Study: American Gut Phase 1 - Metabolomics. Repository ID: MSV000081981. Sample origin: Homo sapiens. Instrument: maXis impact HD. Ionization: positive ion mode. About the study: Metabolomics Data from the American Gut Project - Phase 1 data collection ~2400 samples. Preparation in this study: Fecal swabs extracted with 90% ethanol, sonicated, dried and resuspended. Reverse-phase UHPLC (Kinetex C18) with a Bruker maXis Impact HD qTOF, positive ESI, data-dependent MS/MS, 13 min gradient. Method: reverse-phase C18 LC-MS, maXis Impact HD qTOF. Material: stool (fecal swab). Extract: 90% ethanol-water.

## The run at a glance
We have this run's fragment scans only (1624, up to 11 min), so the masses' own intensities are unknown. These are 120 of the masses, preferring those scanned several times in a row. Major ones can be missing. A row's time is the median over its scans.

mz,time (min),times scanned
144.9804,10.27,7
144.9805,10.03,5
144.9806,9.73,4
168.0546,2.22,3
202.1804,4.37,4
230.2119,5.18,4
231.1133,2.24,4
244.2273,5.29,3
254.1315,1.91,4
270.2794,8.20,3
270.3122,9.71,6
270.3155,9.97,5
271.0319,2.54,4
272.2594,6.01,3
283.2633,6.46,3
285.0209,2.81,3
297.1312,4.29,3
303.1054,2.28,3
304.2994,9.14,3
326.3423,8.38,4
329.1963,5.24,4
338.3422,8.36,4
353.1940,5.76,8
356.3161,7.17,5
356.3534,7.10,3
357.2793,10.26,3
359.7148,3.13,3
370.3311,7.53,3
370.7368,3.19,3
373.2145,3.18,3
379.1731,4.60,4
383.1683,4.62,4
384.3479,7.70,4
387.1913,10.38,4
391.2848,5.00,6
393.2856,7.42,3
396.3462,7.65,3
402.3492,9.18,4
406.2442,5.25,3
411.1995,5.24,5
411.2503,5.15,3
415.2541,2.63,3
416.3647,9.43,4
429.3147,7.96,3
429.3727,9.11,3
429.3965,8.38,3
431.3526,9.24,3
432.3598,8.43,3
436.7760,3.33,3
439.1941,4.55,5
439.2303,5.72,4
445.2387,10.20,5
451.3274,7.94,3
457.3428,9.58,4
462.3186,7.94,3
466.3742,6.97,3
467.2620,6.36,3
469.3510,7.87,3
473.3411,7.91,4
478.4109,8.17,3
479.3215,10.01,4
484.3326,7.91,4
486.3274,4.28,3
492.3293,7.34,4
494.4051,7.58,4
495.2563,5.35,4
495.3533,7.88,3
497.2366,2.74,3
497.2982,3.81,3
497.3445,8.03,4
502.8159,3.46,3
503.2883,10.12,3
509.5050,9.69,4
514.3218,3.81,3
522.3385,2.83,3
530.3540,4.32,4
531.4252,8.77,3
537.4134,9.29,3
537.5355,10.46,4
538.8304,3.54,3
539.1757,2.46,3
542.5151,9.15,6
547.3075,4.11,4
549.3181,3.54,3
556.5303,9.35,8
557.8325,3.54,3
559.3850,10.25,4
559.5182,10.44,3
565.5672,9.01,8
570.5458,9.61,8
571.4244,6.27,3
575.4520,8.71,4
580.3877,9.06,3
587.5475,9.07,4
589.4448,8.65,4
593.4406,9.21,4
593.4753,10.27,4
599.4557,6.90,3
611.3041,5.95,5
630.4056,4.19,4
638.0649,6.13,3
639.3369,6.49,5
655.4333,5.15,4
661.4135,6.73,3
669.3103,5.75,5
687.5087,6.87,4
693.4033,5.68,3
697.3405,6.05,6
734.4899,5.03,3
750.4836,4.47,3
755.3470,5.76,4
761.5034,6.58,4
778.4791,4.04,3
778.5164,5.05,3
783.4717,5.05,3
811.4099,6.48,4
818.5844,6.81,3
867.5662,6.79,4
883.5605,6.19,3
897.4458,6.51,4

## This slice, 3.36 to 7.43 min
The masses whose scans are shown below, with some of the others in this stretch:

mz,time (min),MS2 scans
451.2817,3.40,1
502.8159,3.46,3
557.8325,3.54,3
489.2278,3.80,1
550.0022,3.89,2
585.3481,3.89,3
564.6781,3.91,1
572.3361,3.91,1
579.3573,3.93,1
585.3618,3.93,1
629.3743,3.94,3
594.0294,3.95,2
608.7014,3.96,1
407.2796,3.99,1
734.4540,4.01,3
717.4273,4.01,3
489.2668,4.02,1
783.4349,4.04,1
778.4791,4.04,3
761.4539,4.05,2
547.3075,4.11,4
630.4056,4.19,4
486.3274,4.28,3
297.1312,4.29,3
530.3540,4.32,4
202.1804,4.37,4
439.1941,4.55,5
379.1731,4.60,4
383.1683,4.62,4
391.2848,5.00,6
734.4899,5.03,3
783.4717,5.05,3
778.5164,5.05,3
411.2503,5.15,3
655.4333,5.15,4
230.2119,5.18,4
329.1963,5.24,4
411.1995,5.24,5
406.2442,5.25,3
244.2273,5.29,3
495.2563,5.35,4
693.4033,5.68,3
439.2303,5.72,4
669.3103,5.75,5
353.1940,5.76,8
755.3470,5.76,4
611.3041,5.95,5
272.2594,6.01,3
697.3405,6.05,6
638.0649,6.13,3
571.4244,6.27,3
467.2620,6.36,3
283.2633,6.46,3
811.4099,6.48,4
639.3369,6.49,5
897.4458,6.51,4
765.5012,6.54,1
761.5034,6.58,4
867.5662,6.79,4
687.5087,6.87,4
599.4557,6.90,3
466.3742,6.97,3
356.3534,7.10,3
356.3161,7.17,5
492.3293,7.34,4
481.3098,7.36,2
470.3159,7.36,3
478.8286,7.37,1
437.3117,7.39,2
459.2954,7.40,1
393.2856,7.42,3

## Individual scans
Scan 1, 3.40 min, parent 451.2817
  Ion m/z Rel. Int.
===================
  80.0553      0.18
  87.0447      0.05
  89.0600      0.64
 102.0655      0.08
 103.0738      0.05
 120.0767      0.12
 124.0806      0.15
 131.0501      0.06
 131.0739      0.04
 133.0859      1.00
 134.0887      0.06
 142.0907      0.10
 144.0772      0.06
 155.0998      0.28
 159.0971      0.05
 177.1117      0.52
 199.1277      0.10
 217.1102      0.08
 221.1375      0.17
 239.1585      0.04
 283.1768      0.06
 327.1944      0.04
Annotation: By mass alone: 102.0655 C3H8N3O+, 89.0600 C4H9O2+. No confident formula. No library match.

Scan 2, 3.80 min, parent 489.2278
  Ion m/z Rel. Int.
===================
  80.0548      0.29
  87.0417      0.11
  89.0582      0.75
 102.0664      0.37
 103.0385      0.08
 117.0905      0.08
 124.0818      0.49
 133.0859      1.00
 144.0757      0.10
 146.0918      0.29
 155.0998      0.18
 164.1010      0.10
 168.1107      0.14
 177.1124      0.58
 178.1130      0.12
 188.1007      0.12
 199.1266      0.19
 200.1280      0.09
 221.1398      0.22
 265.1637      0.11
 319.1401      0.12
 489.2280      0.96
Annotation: By mass alone: 146.0918 C5H12N3O2+, 144.0757 C5H10N3O2+, 103.0385 C4H7O3+. No confident formula. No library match.

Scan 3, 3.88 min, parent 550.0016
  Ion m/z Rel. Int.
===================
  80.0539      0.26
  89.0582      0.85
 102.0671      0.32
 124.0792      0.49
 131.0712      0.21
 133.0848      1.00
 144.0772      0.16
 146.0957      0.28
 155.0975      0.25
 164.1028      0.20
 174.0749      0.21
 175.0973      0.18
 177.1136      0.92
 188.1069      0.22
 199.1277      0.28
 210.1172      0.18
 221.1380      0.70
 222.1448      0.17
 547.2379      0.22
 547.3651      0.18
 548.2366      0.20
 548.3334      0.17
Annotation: By mass alone: 146.0957 C10H12N+. No confident formula. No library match.

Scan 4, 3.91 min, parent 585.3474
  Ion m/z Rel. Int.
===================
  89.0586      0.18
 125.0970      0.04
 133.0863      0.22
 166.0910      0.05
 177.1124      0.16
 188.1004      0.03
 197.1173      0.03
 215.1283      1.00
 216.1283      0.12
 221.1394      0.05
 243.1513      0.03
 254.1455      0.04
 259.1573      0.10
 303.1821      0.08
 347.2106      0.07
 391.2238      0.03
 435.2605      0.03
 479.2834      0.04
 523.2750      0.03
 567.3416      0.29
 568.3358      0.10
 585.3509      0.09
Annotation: C27H53O13+; most likely C27H52O13 as [M+H]+. No structure assigned. A better scan would help confirm this. Estimated probability 0.73.
Structure candidates for C27H52O13 [M+H]+, most likely first: 0.07 O=C(O)CCCCCCCC(=O)OCCOCCOCCOCCOCCOCCOCCOCCOCCO (in silico); 0.05 C#CCOCCOCCOCCOCCOCCOCCOCCOCCOCCOCCOCCOCCO; 0.88 not listed
Peak formulas, by exact mass: 89.0586 = C4H9O2+; 177.1124 = C8H17O4+; 215.1283 = C11H19O4+; 479.2834 = C23H43O10+ (C4H10O3 lost); 585.3509 = C27H53O13+ precursor

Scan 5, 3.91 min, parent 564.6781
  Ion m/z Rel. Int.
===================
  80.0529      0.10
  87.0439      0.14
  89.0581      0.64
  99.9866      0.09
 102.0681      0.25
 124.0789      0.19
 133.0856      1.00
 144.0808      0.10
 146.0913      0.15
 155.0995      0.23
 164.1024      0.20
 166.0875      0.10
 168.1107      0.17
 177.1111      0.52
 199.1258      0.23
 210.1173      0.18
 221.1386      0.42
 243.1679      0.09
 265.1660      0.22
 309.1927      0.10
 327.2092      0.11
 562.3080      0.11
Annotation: By mass alone: 146.0913 C5H12N3O2+, 144.0808 C10H10N+, 87.0439 C4H7O2+. No confident formula. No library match.

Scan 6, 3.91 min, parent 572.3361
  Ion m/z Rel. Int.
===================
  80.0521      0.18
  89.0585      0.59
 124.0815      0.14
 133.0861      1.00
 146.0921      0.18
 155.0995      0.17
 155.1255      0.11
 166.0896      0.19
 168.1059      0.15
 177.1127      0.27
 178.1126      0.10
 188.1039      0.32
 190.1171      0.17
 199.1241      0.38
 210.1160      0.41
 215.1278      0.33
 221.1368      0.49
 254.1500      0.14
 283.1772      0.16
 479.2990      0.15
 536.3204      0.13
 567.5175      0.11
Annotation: Tentatively [N-]=[N+]=NCCOCCOCCOCCOCCOCCOCCOCCOCCOCCOCCOCCO (C24H49N3O12, [M+H]+). A better scan would help confirm this. Estimated probability 0.61.
Structure candidates for C24H49N3O12 [M+H]+, most likely first: 0.61 [N-]=[N+]=NCCOCCOCCOCCOCCOCCOCCOCCOCCOCCOCCOCCO; 0.39 not listed
Peak formulas, by exact mass: 146.0921 = C5H12N3O2+; 177.1127 = C8H17O4+; 190.1171 = C7H16N3O3+; 210.1160 = C14H14N2+•; 215.1278 = C11H19O4+; 254.1500 = C12H20N3O3+; 283.1772 = C15H25NO4+•

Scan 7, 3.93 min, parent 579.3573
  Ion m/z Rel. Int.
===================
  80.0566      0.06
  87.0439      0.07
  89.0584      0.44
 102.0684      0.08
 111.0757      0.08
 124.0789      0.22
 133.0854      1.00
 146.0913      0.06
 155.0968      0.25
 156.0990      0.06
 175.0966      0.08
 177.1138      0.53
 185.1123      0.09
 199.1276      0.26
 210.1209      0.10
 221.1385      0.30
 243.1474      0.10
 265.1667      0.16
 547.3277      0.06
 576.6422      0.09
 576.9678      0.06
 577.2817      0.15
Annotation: By mass alone: 146.0913 C5H12N3O2+, 87.0439 C4H7O2+. No confident formula. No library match.

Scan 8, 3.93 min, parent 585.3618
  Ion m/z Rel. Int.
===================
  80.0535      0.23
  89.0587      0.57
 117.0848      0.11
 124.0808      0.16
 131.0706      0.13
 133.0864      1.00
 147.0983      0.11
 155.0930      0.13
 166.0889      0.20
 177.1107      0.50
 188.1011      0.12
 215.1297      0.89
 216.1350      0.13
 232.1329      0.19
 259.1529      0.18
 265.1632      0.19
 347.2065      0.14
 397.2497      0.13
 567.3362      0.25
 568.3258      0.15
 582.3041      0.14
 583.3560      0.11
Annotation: By mass alone: 131.0706 C6H11O3+, 89.0587 C4H9O2+. No confident formula. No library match.

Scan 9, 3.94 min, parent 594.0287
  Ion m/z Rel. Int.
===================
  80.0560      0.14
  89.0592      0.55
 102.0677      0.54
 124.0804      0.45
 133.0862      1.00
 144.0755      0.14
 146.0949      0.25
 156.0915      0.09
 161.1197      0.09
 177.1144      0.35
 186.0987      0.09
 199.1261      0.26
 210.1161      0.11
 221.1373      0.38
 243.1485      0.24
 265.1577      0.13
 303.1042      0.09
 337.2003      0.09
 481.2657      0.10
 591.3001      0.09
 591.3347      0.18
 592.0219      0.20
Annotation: By mass alone: 144.0755 C5H10N3O2+, 89.0592 C4H9O2+. No confident formula. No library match.

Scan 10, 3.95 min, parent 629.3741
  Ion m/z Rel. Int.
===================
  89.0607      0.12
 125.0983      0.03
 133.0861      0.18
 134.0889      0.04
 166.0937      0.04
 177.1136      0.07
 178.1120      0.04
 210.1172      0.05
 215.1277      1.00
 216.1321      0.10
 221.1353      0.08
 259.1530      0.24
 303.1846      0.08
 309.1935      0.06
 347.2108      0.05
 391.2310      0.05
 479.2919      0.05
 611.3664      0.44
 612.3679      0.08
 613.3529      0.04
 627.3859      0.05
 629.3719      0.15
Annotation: C29H57O14+; most likely C29H56O14 as [M+H]+. No structure assigned. A better scan would help confirm this. Estimated probability 0.75.
Structure candidates for C29H56O14 [M+H]+, most likely first: 0.35 C#CCOCCOCCOCCOCCOCCOCCOCCOCCOCCOCCOCCOCCOCCO; 0.65 not listed
Peak formulas, by exact mass: 215.1277 = C11H19O4+; 259.1530 = C13H23O5+; 391.2310 = C19H35O8+; 629.3719 = C29H57O14+ precursor

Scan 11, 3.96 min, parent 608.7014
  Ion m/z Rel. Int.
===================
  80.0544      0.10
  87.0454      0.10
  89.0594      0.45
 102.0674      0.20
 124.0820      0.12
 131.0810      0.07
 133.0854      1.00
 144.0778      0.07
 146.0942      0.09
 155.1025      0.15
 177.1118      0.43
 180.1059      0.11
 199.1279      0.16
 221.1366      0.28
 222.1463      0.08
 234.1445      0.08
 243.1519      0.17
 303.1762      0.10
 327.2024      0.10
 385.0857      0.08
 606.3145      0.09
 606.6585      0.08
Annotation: By mass alone: 131.0810 C5H11N2O2+, 89.0594 C4H9O2+. No confident formula. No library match.

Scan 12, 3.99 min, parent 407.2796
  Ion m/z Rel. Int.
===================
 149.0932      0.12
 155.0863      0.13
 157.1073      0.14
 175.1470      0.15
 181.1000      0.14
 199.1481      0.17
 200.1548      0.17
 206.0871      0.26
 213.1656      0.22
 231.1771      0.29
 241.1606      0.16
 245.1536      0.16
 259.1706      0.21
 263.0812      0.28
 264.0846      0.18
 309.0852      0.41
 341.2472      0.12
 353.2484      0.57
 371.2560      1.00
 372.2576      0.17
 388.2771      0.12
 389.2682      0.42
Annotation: C24H39O5+; most likely C24H38O5 as [M+H]+. No structure assigned. Estimated probability 0.86.
Structure candidates, most likely first: 0.05 CC(CCC(=O)O)C1CCC2C3C(O)C(O)C4CC(O)CCC4(C)C3CC(O)C12C as [M+H-H2O]+; 0.04 7-Ketodeoxycholic acid, CC(CCC(=O)O)C1CCC2C3C(=O)CC4CC(O)CCC4(C)C3CC(O)C12C as [M+H]+; 0.04 3alpha,9alpha-Dihydroxy-11-oxo-5beta-cholan-24-oic Acid, CC(CCC(=O)O)C1CCC2C3CCC4CC(O)CCC4(C)C3(O)C(=O)CC12C as [M+H]+; 0.87 not listed
Peak formulas, by exact mass: 175.1470 = C13H19+; 181.1000 = C14H13+; 199.1481 = C15H19+; 200.1548 = C15H20+•; 245.1536 = C16H21O2+ (C8H18O3 lost); 341.2472 = C23H33O2+; 353.2484 = C24H33O2+ (3 H2O lost); 371.2560 = C24H35O3+ (2 H2O lost); 389.2682 = C24H37O4+ (H2O lost)

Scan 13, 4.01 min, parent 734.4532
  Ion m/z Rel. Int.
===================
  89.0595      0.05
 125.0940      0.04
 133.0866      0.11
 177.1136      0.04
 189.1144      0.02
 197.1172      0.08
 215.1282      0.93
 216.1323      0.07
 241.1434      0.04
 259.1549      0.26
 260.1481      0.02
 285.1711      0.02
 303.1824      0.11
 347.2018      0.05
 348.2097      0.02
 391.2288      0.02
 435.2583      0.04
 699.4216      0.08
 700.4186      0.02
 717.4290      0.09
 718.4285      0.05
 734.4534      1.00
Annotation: C33H68NO16+; most likely C33H64O16 as [M+NH4]+. No structure assigned. Estimated probability 0.84.
Peak formulas, by exact mass: 89.0595 = C4H9O2+; 197.1172 = C11H17O3+; 215.1282 = C11H19O4+; 259.1549 = C13H23O5+; 303.1824 = C18H25NO3+•; 347.2018 = C24H27O2+; 717.4290 = C33H65O16+ (NH3 lost); 734.4534 = C33H68NO16+ precursor

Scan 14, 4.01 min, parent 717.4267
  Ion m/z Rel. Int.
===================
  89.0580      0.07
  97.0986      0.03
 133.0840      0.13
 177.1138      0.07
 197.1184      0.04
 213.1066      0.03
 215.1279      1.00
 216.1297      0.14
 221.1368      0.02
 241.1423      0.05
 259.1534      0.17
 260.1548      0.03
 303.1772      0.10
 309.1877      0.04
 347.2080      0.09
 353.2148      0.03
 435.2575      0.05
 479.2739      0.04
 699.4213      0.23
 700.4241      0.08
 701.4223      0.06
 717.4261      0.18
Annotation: Elutes with scan 13, and together they fit one molecule, C33H64O16, as [M+NH4]+ there and [M+H]+ here. So this ion is probably C33H65O16+.
Peak formulas, by exact mass: 215.1279 = C11H19O4+; 241.1423 = C13H21O4+; 259.1534 = C13H23O5+; 435.2575 = C21H39O9+; 717.4261 = C33H65O16+ precursor

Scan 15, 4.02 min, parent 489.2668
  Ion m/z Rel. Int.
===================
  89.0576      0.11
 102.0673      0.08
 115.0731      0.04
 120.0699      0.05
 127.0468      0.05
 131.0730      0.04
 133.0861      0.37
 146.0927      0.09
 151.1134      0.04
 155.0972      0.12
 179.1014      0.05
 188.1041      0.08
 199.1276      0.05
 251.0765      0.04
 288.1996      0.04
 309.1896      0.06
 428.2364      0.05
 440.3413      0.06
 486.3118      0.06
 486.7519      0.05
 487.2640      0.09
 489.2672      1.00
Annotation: Ion formula probably C24H41O10+. A better scan would help confirm this.

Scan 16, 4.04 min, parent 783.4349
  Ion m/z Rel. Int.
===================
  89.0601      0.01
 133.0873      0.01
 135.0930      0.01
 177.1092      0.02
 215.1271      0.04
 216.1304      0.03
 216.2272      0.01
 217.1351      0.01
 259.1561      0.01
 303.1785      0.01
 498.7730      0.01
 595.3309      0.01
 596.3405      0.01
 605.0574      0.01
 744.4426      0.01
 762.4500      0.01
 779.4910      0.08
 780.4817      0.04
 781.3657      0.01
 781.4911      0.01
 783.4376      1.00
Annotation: Composition C35H68NaO17+; not identified further. This ion alone may not settle the call.

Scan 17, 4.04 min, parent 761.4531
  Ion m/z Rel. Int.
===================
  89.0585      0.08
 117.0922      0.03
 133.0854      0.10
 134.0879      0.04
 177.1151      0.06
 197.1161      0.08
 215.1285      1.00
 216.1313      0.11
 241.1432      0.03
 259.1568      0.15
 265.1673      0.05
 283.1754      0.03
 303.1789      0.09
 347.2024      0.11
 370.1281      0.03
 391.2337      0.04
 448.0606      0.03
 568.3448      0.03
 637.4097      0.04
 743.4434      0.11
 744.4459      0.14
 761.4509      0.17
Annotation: C35H69O17+; most likely C35H68O17 as [M+H]+. No structure assigned. A better scan would help confirm this. Estimated probability 0.86.
Structure candidates for C35H68O17 [M+H]+, most likely first: 0.15 O=C(O)CCCCCCCC(=O)OCCOCCOCCOCCOCCOCCOCCOCCOCCOCCOCCOCCOCCO (in silico); 0.85 not listed
Peak formulas, by exact mass: 89.0585 = C4H9O2+; 197.1161 = C11H17O3+; 215.1285 = C11H19O4+; 303.1789 = C15H27O6+; 743.4434 = C35H67O16+ (H2O lost); 761.4509 = C35H69O17+ precursor

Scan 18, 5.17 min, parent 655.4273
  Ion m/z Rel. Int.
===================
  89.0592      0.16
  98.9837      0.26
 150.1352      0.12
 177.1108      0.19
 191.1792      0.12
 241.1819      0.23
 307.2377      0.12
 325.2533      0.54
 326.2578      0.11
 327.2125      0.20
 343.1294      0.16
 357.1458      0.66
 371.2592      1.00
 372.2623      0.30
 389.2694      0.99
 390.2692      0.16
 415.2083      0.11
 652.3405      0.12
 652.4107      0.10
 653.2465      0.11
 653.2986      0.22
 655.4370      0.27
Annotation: By mass alone: 89.0592 C4H9O2+. No confident formula. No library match.

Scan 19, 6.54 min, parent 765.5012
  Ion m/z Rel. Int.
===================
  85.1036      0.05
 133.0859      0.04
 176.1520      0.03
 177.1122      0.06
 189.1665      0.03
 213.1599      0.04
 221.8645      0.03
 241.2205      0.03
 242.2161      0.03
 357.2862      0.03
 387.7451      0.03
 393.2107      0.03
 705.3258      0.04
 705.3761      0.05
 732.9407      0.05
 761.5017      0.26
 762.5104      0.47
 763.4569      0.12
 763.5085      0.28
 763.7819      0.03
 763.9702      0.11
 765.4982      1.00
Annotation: No confident formula. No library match.

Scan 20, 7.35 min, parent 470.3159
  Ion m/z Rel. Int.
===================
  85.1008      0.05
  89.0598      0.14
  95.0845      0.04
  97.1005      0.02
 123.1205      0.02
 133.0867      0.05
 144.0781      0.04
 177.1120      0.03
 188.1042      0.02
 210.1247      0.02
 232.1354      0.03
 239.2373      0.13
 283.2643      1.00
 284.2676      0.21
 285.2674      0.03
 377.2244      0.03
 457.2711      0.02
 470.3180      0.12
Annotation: By mass alone: 89.0598 C4H9O2+, 85.1008 C6H13+. No confident formula. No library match.

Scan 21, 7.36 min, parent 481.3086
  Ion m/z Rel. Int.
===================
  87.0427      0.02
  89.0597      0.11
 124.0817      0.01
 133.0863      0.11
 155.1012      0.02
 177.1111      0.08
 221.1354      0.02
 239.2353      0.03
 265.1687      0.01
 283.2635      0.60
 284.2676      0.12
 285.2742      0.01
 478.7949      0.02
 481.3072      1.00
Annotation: By mass alone: 89.0597 C4H9O2+. No confident formula. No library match.

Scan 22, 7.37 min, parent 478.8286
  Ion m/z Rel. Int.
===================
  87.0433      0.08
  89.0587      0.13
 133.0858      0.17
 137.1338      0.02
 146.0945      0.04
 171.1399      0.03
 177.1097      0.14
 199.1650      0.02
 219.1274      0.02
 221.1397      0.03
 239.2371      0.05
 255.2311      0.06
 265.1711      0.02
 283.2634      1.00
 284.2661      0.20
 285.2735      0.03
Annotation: By mass alone: 89.0587 C4H9O2+, 87.0433 C4H7O2+. No confident formula. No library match.

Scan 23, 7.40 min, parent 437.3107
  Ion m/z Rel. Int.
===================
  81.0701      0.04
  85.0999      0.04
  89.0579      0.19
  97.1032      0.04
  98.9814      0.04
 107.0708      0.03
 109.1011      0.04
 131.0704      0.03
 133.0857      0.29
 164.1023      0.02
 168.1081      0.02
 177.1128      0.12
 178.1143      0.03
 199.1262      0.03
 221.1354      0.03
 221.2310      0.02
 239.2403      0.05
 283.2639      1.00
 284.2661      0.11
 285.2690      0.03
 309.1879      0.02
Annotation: Ion formula probably C22H45O8+. A better scan would help confirm this. Estimated probability 0.79.
Peak formulas, by exact mass: 81.0701 = C6H9+; 177.1128 = C8H17O4+; 283.2639 = C18H35O2+ (C4H10O6 lost)

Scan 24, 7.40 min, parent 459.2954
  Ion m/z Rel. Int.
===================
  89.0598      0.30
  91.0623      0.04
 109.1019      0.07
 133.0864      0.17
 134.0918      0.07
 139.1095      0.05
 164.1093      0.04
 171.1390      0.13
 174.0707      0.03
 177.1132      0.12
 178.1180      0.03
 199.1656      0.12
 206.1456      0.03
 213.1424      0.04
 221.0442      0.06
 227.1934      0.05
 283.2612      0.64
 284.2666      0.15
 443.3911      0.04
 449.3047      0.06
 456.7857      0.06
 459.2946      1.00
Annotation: Ion formula probably C24H43O8+. Estimated probability 0.59.
Peak formulas, by exact mass: 89.0598 = C4H9O2+; 109.1019 = C8H13+; 221.0442 = C11H9O5+; 283.2612 = C18H35O2+ (C6H8O6 lost); 459.2946 = C24H43O8+ precursor

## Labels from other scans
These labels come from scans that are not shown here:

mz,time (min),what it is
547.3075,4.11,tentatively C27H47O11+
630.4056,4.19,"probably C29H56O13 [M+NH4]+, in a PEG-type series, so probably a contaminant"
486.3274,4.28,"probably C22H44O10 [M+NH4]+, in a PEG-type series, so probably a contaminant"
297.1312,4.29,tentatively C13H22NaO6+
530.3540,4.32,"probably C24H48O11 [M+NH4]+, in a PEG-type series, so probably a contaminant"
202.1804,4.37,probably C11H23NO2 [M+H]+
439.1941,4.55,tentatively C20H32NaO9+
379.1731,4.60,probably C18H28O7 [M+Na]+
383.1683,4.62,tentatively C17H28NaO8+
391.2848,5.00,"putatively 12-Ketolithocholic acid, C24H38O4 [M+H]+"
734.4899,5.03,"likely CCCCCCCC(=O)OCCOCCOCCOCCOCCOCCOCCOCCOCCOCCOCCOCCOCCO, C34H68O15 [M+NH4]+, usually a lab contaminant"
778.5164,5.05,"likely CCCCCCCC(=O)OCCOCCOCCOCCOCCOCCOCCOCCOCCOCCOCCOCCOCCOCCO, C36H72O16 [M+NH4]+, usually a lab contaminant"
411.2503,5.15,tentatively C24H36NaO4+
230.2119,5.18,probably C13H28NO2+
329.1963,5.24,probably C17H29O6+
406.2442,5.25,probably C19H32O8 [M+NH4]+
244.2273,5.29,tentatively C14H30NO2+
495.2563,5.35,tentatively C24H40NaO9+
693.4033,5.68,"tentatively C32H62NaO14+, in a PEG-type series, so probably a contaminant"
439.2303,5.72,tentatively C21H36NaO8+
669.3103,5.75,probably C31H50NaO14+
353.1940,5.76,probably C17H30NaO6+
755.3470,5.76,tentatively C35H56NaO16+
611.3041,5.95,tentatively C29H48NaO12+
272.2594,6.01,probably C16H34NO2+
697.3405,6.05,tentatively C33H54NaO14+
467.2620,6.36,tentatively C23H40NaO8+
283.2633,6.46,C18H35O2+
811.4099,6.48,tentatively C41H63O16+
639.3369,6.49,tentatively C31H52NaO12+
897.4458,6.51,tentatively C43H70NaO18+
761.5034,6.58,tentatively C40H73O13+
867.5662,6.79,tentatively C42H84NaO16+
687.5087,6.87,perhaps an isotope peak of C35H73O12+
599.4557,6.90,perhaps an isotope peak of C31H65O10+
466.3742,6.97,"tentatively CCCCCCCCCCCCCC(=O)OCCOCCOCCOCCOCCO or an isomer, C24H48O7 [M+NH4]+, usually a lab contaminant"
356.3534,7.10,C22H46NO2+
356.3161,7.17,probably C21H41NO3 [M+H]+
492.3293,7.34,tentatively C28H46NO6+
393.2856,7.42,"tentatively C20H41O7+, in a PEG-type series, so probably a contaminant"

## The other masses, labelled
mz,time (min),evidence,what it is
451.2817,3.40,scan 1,unknown
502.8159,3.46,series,"probably a PEG-type polymer or detergent, one of a series with steps of C2H4O"
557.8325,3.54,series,"probably a PEG-type polymer or detergent, one of a series with steps of C2H4O"
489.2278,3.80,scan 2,unknown
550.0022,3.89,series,"probably a PEG-type polymer or detergent, one of a series with steps of C2H4O"
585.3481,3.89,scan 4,"probably C27H52O13 [M+H]+, in a PEG-type series, so probably a contaminant"
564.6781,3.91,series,"probably a PEG-type polymer or detergent, one of a series with steps of C2H4O"
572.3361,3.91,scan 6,"tentatively [N-]=[N+]=NCCOCCOCCOCCOCCOCCOCCOCCOCCOCCOCCOCCO, C24H49N3O12 [M+H]+, usually a lab contaminant"
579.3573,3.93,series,"probably a PEG-type polymer or detergent, one of a series with steps of C2H4O"
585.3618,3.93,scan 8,unknown
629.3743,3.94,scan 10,"probably C29H56O14 [M+H]+, in a PEG-type series, so probably a contaminant"
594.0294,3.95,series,"probably a PEG-type polymer or detergent, one of a series with steps of C2H4O"
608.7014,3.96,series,"probably a PEG-type polymer or detergent, one of a series with steps of C2H4O"
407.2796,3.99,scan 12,probably C24H38O5 [M+H]+
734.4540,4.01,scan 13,"probably C33H64O16 [M+NH4]+, in a PEG-type series, so probably a contaminant"
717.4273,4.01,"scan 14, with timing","probably [M+H]+ of the molecule that gives 734.4540 (C33H64O16), in a PEG-type series, so probably a contaminant"
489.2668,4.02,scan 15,tentatively C24H41O10+
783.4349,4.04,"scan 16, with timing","probably [M+Na]+ of the molecule that gives 761.4539 (C35H68O17), in a PEG-type series, so probably a contaminant"
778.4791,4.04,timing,"probably [M+NH4]+ of the molecule that gives 761.4539 (C35H68O17), in a PEG-type series, so probably a contaminant"
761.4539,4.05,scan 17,"probably C35H68O17 [M+H]+, in a PEG-type series, so probably a contaminant"
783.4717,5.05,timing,"probably [M+Na]+ of the molecule that gives 778.5164 (C36H72O16), usually a lab contaminant"
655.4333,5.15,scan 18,unknown
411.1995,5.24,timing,probably [M+Na]+ of the molecule that gives 406.2442 (C19H32O8)
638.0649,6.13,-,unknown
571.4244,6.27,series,"probably a PEG-type polymer or detergent, one of a series with steps of C2H4O"
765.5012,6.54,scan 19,unknown
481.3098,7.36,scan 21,unknown
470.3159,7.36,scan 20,unknown
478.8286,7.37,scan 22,unknown
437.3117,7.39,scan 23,"tentatively C22H45O8+, in a PEG-type series, so probably a contaminant"
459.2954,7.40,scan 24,tentatively C24H43O8+

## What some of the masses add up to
- At 4.01 min, 2 masses probably come from one molecule, C33H64O16, in a PEG-type series, so probably a contaminant: 734.4540 [M+NH4]+ and 717.4273 [M+H]+.
- At 4.05 min, 3 masses probably come from one molecule, C35H68O17, in a PEG-type series, so probably a contaminant: 761.4539 [M+H]+, 783.4349 [M+Na]+ and 778.4791 [M+NH4]+.
- At 5.05 min, 2 masses probably come from one molecule, likely CCCCCCCC(=O)OCCOCCOCCOCCOCCOCCOCCOCCOCCOCCOCCOCCOCCOCCO (C36H72O16), usually a lab contaminant: 778.5164 [M+NH4]+ and 783.4717 [M+Na]+.
- At 5.25 min, 2 masses probably come from one molecule, C19H32O8: 406.2442 [M+NH4]+ and 411.1995 [M+Na]+.